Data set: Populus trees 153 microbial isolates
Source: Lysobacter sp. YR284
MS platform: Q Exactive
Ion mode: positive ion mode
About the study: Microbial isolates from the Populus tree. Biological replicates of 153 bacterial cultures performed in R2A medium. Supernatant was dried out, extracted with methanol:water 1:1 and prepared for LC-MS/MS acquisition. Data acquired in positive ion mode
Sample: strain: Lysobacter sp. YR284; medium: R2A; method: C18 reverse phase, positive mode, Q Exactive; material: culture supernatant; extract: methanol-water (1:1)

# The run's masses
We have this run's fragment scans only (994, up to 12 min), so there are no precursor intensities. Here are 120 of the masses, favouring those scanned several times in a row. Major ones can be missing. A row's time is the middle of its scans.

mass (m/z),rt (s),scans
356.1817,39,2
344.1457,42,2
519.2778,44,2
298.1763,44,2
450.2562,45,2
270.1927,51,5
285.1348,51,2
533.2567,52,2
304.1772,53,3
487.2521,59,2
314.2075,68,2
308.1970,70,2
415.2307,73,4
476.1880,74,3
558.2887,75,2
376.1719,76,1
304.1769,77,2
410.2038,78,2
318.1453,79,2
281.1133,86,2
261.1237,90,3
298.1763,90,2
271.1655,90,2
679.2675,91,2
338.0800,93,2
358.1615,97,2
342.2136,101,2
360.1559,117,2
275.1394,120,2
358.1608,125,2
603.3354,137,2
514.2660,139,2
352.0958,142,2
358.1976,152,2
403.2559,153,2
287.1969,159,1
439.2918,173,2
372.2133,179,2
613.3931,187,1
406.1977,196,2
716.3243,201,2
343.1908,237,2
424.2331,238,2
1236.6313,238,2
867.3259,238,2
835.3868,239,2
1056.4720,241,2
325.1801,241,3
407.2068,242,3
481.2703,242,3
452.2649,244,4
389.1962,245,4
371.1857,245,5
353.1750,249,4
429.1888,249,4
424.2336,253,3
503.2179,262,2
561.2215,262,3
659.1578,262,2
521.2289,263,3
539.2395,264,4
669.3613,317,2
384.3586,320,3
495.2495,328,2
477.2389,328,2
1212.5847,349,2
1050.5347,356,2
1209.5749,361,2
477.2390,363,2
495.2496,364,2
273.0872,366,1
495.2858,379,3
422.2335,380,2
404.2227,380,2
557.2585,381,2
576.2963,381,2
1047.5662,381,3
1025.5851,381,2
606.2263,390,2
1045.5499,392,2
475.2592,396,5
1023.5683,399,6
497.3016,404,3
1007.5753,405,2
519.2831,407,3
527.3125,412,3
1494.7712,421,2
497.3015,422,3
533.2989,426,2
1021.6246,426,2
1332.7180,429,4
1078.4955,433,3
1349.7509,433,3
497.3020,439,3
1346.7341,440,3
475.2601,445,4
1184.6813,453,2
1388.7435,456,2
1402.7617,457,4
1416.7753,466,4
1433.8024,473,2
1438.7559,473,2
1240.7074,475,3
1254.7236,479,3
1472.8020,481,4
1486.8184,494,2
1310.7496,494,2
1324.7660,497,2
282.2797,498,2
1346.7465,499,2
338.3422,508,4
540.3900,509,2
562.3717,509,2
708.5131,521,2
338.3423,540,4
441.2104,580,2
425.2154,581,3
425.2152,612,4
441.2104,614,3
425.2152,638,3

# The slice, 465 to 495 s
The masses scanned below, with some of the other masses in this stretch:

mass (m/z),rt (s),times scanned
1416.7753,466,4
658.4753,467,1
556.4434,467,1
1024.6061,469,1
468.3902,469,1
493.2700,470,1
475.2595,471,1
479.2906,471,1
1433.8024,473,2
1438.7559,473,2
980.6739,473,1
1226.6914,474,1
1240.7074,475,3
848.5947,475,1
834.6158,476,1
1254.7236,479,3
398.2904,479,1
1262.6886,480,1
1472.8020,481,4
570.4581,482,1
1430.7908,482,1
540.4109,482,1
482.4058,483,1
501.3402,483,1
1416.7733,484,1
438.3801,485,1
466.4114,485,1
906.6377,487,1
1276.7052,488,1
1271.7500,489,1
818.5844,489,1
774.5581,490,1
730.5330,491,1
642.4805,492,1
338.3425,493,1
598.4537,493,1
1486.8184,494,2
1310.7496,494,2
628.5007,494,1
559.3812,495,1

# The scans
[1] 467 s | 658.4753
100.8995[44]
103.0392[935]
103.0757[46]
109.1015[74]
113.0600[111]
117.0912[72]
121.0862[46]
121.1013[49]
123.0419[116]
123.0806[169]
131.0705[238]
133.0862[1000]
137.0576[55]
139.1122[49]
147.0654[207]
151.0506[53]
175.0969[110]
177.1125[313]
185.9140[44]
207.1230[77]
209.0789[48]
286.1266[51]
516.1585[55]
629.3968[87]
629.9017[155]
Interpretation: Likely formula C32H64O12 ([M+NH4]+, ion C32H68NO12+). Estimated probability 0.96.
Peaks: 103.0392 C4H7O3+; 103.0757 C5H11O2+; 109.1015 C8H13+; 113.0600 C6H9O2+; 117.0912 C6H13O2+; 121.0862 C5H13O3+; 121.1013 C9H13+; 123.0806 C8H11O+; 131.0705 C6H11O3+; 133.0862 C6H13O3+; 139.1122 C9H15O+; 147.0654 C6H11O4+; 175.0969 C8H15O4+; 177.1125 C8H17O4+; 207.1230 C9H19O5+
Structure candidates for C32H64O12 [M+NH4]+, most likely first: CCCCCCCCCCCCOCCOCCOCCOCCOCCOCCOCCOCCOCCOCC(=O)O: 16%; CCCCCCCCOCCOCCOCCOCCOCCOCCOCCOCCOCCOCC(=O)OC(C)(C)C: 13%; CCCCCCCCCCCCOC(=O)COCCOCCOCCOCCOCCOCCOCCOCCOCCO (in silico): 4%; other: 67%

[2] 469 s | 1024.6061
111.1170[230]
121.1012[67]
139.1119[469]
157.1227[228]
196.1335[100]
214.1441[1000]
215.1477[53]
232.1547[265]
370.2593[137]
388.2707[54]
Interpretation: By mass alone: 157.1227 C9H17O2+, 139.1119 C9H15O+, 121.1012 C9H13+, 111.1170 C8H15+.

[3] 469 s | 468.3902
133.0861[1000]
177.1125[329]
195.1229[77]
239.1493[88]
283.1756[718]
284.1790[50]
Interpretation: Likely formula C24H50O7 ([M+NH4]+, ion C24H54NO7+). Estimated probability 0.96. Class: Organooxygen compounds.
Peaks: 195.1229 C8H19O5+; 239.1493 C10H23O6+; 283.1756 C12H27O7+

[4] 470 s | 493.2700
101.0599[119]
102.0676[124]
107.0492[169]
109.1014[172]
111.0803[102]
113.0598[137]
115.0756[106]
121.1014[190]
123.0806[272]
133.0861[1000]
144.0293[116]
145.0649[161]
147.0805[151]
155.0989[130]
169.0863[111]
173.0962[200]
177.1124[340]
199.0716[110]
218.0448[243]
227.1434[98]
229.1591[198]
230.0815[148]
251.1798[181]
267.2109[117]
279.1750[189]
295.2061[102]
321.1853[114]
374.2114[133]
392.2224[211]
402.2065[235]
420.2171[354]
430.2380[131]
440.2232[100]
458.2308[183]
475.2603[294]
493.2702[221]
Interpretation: Ion formula probably C29H37N2O5+. Estimated probability 0.85.
Peaks: 101.0599 C5H9O2+; 107.0492 C7H7O+; 109.1014 C8H13+; 111.0803 C7H11O+; 113.0598 C6H9O2+; 115.0756 C6H11O2+; 121.1014 C9H13+; 123.0806 C8H11O+; 144.0293 C5H6NO4+; 145.0649 C10H9O+; 147.0805 C10H11O+; 169.0863 C9H13O3+; 173.0962 C12H13O+; 199.0716 C8H11N2O4+; 218.0448 C11H8NO4+; 227.1434 C16H19O+; 229.1591 C16H21O+; 230.0815 C13H12NO3+; 251.1798 C19H23+; 267.2109 C20H27+; 279.1750 C20H23O+; 295.2061 C21H27O+; 321.1853 C22H25O2+; 374.2114 C25H28NO2+; 392.2224 C25H30NO3+; 402.2065 C26H28NO3+; 420.2171 C26H30NO4+; 430.2380 C28H32NO3+; 440.2232 C29H30NO3+; 475.2603 C29H35N2O4+; 493.2702 C29H37N2O5+ precursor

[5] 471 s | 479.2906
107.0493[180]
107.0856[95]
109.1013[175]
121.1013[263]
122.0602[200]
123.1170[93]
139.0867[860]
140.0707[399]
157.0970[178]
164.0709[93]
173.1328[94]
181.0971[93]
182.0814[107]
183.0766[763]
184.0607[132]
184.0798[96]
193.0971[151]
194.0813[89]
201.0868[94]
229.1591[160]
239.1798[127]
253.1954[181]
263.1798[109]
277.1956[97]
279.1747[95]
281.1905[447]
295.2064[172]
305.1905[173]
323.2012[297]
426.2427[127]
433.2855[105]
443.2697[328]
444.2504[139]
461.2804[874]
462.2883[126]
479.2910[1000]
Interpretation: Likely formula C29H38N2O4 ([M+H]+, ion C29H39N2O4+). Estimated probability 0.95.
Peaks: 107.0493 C7H7O+; 107.0856 C8H11+; 109.1013 C8H13+; 121.1013 C9H13+; 122.0602 C7H8NO+; 123.1170 C9H15+; 139.0867 C7H11N2O+; 140.0707 C7H10NO2+; 157.0970 C7H13N2O2+; 164.0709 C9H10NO2+; 173.1328 C13H17+; 181.0971 C9H13N2O2+; 182.0814 C9H12NO3+; 183.0766 C8H11N2O3+; 184.0607 C8H10NO4+; 193.0971 C10H13N2O2+; 194.0813 C10H12NO3+; 201.0868 C8H13N2O4+; 229.1591 C16H21O+; 239.1798 C18H23+; 253.1954 C19H25+; 263.1798 C20H23+; 277.1956 C21H25+; 279.1747 C20H23O+; 281.1905 C20H25O+; 295.2064 C21H27O+; 305.1905 C22H25O+; 323.2012 C22H27O2+; 426.2427 C29H32NO2+; 433.2855 C28H37N2O2+; 443.2697 C29H35N2O2+; 461.2804 C29H37N2O3+; 462.2883 C29H38N2O3+•; 479.2910 C29H39N2O4+ precursor
Structure candidates for C29H38N2O4 [M+H]+, most likely first: Ikarugamycin, CCC1C(C)CC2C1C=CC1C3CC=CC(=O)NCCCC4NC(=O)C(=C(O)C=CC3CC12)C4=O: 17%; other: 83%

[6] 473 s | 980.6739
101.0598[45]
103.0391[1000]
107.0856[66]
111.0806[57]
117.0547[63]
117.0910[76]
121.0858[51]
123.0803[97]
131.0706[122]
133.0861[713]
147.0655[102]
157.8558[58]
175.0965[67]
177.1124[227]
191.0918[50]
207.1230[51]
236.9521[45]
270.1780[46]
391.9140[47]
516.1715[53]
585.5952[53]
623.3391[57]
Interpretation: By mass alone: 147.0655 C6H11O4+, 133.0861 C6H13O3+, 131.0706 C6H11O3+, 123.0803 C8H11O+, 121.0858 C5H13O3+, 117.0910 C6H13O2+, 117.0547 C5H9O3+, 111.0806 C7H11O+, 107.0856 C8H11+, 103.0391 C4H7O3+.

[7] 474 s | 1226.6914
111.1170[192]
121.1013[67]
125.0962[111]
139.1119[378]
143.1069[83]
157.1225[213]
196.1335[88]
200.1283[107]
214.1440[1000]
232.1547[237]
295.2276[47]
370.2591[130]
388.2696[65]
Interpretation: By mass alone: 157.1225 C9H17O2+, 143.1069 C8H15O2+, 139.1119 C9H15O+, 125.0962 C8H13O+, 121.1013 C9H13+, 111.1170 C8H15+.

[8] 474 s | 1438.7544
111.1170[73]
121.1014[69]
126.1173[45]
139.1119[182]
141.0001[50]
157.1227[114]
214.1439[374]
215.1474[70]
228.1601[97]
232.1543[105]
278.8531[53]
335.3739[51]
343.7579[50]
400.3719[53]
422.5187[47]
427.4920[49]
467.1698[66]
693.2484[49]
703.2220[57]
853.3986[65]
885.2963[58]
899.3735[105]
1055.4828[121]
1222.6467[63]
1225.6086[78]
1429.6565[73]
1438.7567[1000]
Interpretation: By mass alone: 157.1227 C9H17O2+, 139.1119 C9H15O+, 121.1014 C9H13+, 111.1170 C8H15+.

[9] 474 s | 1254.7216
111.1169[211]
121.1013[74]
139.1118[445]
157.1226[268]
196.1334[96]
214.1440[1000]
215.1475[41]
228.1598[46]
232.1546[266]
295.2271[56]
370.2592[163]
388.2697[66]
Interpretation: By mass alone: 157.1226 C9H17O2+, 139.1118 C9H15O+, 121.1013 C9H13+, 111.1169 C8H15+.

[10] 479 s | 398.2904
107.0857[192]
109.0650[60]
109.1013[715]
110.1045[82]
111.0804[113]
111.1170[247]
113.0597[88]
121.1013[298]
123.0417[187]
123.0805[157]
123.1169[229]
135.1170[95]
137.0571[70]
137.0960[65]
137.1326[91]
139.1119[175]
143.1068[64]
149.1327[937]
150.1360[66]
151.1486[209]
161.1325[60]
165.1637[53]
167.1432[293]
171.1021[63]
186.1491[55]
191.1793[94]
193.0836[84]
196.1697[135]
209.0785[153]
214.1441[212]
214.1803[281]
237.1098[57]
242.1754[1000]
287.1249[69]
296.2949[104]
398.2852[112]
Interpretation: Likely formula C22H39NO5 ([M+H]+, ion C22H40NO5+). Estimated probability 0.72.
Peaks: 107.0857 C8H11+; 109.0650 C7H9O+; 109.1013 C8H13+; 111.0804 C7H11O+; 111.1170 C8H15+; 113.0597 C6H9O2+; 121.1013 C9H13+; 123.0805 C8H11O+; 123.1169 C9H15+; 135.1170 C10H15+; 137.0960 C9H13O+; 137.1326 C10H17+; 139.1119 C9H15O+; 143.1068 C8H15O2+; 149.1327 C11H17+; 151.1486 C11H19+; 161.1325 C12H17+; 165.1637 C12H21+; 167.1432 C11H19O+; 171.1021 C9H15O3+; 186.1491 C10H20NO2+; 191.1793 C14H23+; 196.1697 C12H22NO+; 214.1441 C11H20NO3+; 214.1803 C12H24NO2+; 242.1754 C13H24NO3+; 296.2949 C19H38NO+

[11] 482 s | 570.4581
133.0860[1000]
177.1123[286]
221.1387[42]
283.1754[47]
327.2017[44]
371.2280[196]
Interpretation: Likely formula C29H60O9 ([M+NH4]+, ion C29H64NO9+). Estimated probability 0.92. Class: Organooxygen compounds.
Peaks: 133.0860 C6H13O3+; 177.1123 C8H17O4+; 221.1387 C10H21O5+; 283.1754 C12H27O7+; 327.2017 C14H31O8+; 371.2280 C16H35O9+
Structure candidates for C29H60O9 [M+NH4]+, most likely first: CCCCCCCCCCCC(C)OCCOCCOCCOCCOCCOCCOCCOCCO: 27%; CCCCCCCCCCCCCOCCOCCOCCOCCOCCOCCOCCOCCO: 18%; other: 55%

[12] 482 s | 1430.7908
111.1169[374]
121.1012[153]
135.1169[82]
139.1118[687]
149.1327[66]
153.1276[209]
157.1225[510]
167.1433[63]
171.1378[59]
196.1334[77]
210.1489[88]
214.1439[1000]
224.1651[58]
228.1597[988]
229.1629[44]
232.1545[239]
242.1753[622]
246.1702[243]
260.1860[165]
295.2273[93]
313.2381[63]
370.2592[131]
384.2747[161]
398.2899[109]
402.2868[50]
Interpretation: By mass alone: 167.1433 C11H19O+, 157.1225 C9H17O2+, 153.1276 C10H17O+, 149.1327 C11H17+, 139.1118 C9H15O+, 135.1169 C10H15+, 121.1012 C9H13+, 111.1169 C8H15+.

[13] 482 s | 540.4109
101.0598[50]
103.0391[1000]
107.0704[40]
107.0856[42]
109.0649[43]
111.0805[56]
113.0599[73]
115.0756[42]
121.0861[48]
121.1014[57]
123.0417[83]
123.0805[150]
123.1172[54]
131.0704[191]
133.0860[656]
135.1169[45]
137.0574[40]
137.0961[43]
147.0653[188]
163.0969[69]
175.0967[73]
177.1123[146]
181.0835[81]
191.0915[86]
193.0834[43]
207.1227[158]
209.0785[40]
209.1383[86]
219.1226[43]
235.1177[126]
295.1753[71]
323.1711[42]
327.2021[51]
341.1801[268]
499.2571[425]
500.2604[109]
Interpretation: Likely formula C27H54O9 ([M+NH4]+, ion C27H58NO9+). Estimated probability 0.95. Class: Carboxylic acids and derivatives.
Peaks: 101.0598 C5H9O2+; 103.0391 C4H7O3+; 107.0704 C4H11O3+; 107.0856 C8H11+; 109.0649 C7H9O+; 111.0805 C7H11O+; 113.0599 C6H9O2+; 115.0756 C6H11O2+; 121.0861 C5H13O3+; 121.1014 C9H13+; 123.0805 C8H11O+; 123.1172 C9H15+; 131.0704 C6H11O3+; 133.0860 C6H13O3+; 135.1169 C10H15+; 137.0961 C9H13O+; 147.0653 C6H11O4+; 163.0969 C7H15O4+; 175.0967 C8H15O4+; 177.1123 C8H17O4+; 191.0915 C8H15O5+; 207.1227 C9H19O5+; 209.1383 C9H21O5+; 219.1226 C10H19O5+; 235.1177 C10H19O6+; 295.1753 C13H27O7+; 327.2021 C14H31O8+; 341.1801 C14H29O9+

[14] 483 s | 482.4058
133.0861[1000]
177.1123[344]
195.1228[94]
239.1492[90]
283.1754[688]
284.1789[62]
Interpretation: Likely formula C25H52O7 ([M+NH4]+, ion C25H56NO7+). Estimated probability 0.90. Class: Organooxygen compounds.
Peaks: 195.1228 C8H19O5+; 239.1492 C10H23O6+; 283.1754 C12H27O7+
Structure candidates for C25H52O7 [M+NH4]+, most likely first: CCCCCCCCCCCCCOCCOCCOCCOCCOCCOCCO: 24%; CCCCCCCCCCCC(C)OCCOCCOCCOCCOCCOCCO (in silico): 8%; other: 68%

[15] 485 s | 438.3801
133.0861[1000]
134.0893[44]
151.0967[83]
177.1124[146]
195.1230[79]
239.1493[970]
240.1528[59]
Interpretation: Likely formula C23H48O6 ([M+NH4]+, ion C23H52NO6+). Estimated probability 0.92. Class: Organooxygen compounds.
Peaks: 151.0967 C6H15O4+; 195.1230 C8H19O5+; 239.1493 C10H23O6+
Structure candidates for C23H48O6 [M+NH4]+, most likely first: 2-[2-[2-[2-(2-tridecoxyethoxy)ethoxy]ethoxy]ethoxy]ethanol, CCCCCCCCCCCCCOCCOCCOCCOCCOCCO: 13%; CCCCCCCCCCCC(C)OCCOCCOCCOCCOCCO (in silico): 12%; other: 75%

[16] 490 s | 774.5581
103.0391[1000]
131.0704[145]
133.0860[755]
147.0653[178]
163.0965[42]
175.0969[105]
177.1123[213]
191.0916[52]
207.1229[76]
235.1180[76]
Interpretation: Likely formula C38H76O14 ([M+NH4]+, ion C38H80NO14+). Estimated probability 0.96. Class: Carboxylic acids and derivatives.
Peaks: 103.0391 C4H7O3+; 131.0704 C6H11O3+; 133.0860 C6H13O3+; 147.0653 C6H11O4+; 163.0965 C7H15O4+; 175.0969 C8H15O4+; 177.1123 C8H17O4+; 191.0916 C8H15O5+; 207.1229 C9H19O5+; 235.1180 C10H19O6+
Structure candidates for C38H76O14 [M+NH4]+, most likely first: CCCCCCCCCCCCCCOCCOCCOCCOCCOCCOCCOCCOCCOCCOCCOCCOCC(=O)O: 23%; CCCCCCCCCCOCCOCCOCCOCCOCCOCCOCCOCCOCCOCCOCCOCC(=O)OC(C)(C)C: 14%; CCCCCCCCCCCCCCOC(=O)COCCOCCOCCOCCOCCOCCOCCOCCOCCOCCOCCO (in silico): 5%; other: 58%

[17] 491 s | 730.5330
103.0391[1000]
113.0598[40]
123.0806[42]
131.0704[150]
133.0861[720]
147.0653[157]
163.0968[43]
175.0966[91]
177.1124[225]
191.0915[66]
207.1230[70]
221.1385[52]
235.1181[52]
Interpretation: Likely formula C36H72O13 ([M+NH4]+, ion C36H76NO13+). Estimated probability 0.97. Class: Carboxylic acids and derivatives.
Peaks: 103.0391 C4H7O3+; 113.0598 C6H9O2+; 123.0806 C8H11O+; 131.0704 C6H11O3+; 133.0861 C6H13O3+; 147.0653 C6H11O4+; 163.0968 C7H15O4+; 175.0966 C8H15O4+; 177.1124 C8H17O4+; 191.0915 C8H15O5+; 207.1230 C9H19O5+; 221.1385 C10H21O5+; 235.1181 C10H19O6+
Structure candidates for C36H72O13 [M+NH4]+, most likely first: CCCCCCCCCCCCCCOCCOCCOCCOCCOCCOCCOCCOCCOCCOCCOCC(=O)O: 34%; CCCCCCCCCCOCCOCCOCCOCCOCCOCCOCCOCCOCCOCCOCC(=O)OC(C)(C)C: 16%; CCCCCCCCCCCCCCOC(=O)COCCOCCOCCOCCOCCOCCOCCOCCOCCOCCO (in silico): 3%; other: 47%

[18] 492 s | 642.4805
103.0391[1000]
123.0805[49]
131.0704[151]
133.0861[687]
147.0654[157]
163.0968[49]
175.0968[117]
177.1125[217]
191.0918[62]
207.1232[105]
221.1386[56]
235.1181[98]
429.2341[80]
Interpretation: Likely formula C32H64O11 ([M+NH4]+, ion C32H68NO11+). Estimated probability 0.95. Class: Carboxylic acids and derivatives.
Peaks: 103.0391 C4H7O3+; 123.0805 C8H11O+; 131.0704 C6H11O3+; 133.0861 C6H13O3+; 147.0654 C6H11O4+; 163.0968 C7H15O4+; 175.0968 C8H15O4+; 177.1125 C8H17O4+; 191.0918 C8H15O5+; 207.1232 C9H19O5+; 221.1386 C10H21O5+; 235.1181 C10H19O6+; 429.2341 C18H37O11+
Structure candidates for C32H64O11 [M+NH4]+, most likely first: CCCCCCCCCCCCCCOCCOCCOCCOCCOCCOCCOCCOCCOCC(=O)O: 7%; CCCCCCCCCCOCCOCCOCCOCCOCCOCCOCCOCCOCC(=O)OC(C)(C)C: 5%; other: 88%

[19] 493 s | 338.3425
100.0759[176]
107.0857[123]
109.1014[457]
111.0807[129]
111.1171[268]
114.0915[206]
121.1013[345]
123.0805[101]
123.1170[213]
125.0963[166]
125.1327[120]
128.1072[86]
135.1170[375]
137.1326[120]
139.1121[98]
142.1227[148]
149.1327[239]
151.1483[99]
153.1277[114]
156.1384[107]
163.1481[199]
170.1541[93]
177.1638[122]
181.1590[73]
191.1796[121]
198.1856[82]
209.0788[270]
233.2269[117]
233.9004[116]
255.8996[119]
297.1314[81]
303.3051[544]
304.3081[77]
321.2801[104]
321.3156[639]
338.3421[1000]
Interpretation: [M+H]+ of C22H43NO. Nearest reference: FA 22:1 amide; the fit is partial. Belongs to fatty acid amide.
Peaks: 109.1014 C8H13+; 111.1171 C8H15+; 114.0915 C6H12NO+; 121.1013 C9H13+; 123.1170 C9H15+; 125.1327 C9H17+; 128.1072 C7H14NO+; 135.1170 C10H15+; 137.1326 C10H17+; 139.1121 C9H15O+; 142.1227 C8H16NO+; 149.1327 C11H17+; 151.1483 C11H19+; 153.1277 C10H17O+; 156.1384 C9H18NO+; 163.1481 C12H19+; 170.1541 C10H20NO+; 177.1638 C13H21+; 181.1590 C12H21O+; 198.1856 C12H24NO+; 303.3051 C22H39+; 321.3156 C22H41O+; 338.3421 C22H44NO+ precursor

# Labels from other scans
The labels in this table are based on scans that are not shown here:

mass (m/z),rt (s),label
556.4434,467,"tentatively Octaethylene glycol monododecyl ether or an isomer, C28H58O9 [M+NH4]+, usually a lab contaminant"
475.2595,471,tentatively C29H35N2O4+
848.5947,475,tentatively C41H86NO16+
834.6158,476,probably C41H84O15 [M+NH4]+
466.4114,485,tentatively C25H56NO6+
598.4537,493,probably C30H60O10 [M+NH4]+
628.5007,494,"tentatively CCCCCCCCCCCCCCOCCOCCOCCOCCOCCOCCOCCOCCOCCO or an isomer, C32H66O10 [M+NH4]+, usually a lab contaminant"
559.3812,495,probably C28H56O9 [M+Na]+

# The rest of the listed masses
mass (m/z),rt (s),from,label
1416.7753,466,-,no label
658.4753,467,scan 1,probably C32H64O12 [M+NH4]+
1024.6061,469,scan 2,no label
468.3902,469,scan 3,probably C24H50O7 [M+NH4]+
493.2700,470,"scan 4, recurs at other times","tentatively C29H37N2O5+ (perhaps background, or a peak's tail)"
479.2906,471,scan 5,probably C29H38N2O4 [M+H]+
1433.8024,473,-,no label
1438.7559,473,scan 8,no label
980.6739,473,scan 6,no label
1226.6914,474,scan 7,no label
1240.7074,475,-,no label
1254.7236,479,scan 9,no label
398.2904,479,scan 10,probably C22H39NO5 [M+H]+
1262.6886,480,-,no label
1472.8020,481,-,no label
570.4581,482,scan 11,probably C29H60O9 [M+NH4]+
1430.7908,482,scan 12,no label
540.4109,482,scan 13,probably C27H54O9 [M+NH4]+
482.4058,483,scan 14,probably C25H52O7 [M+NH4]+
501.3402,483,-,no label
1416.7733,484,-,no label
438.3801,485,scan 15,probably C23H48O6 [M+NH4]+
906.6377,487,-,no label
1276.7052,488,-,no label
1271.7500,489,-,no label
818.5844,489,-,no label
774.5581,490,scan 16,probably C38H76O14 [M+NH4]+
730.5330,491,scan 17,probably C36H72O13 [M+NH4]+
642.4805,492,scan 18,probably C32H64O11 [M+NH4]+
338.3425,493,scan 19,"tentatively FA 22:1 amide or an isomer, C22H43NO [M+H]+, usually a lab contaminant"
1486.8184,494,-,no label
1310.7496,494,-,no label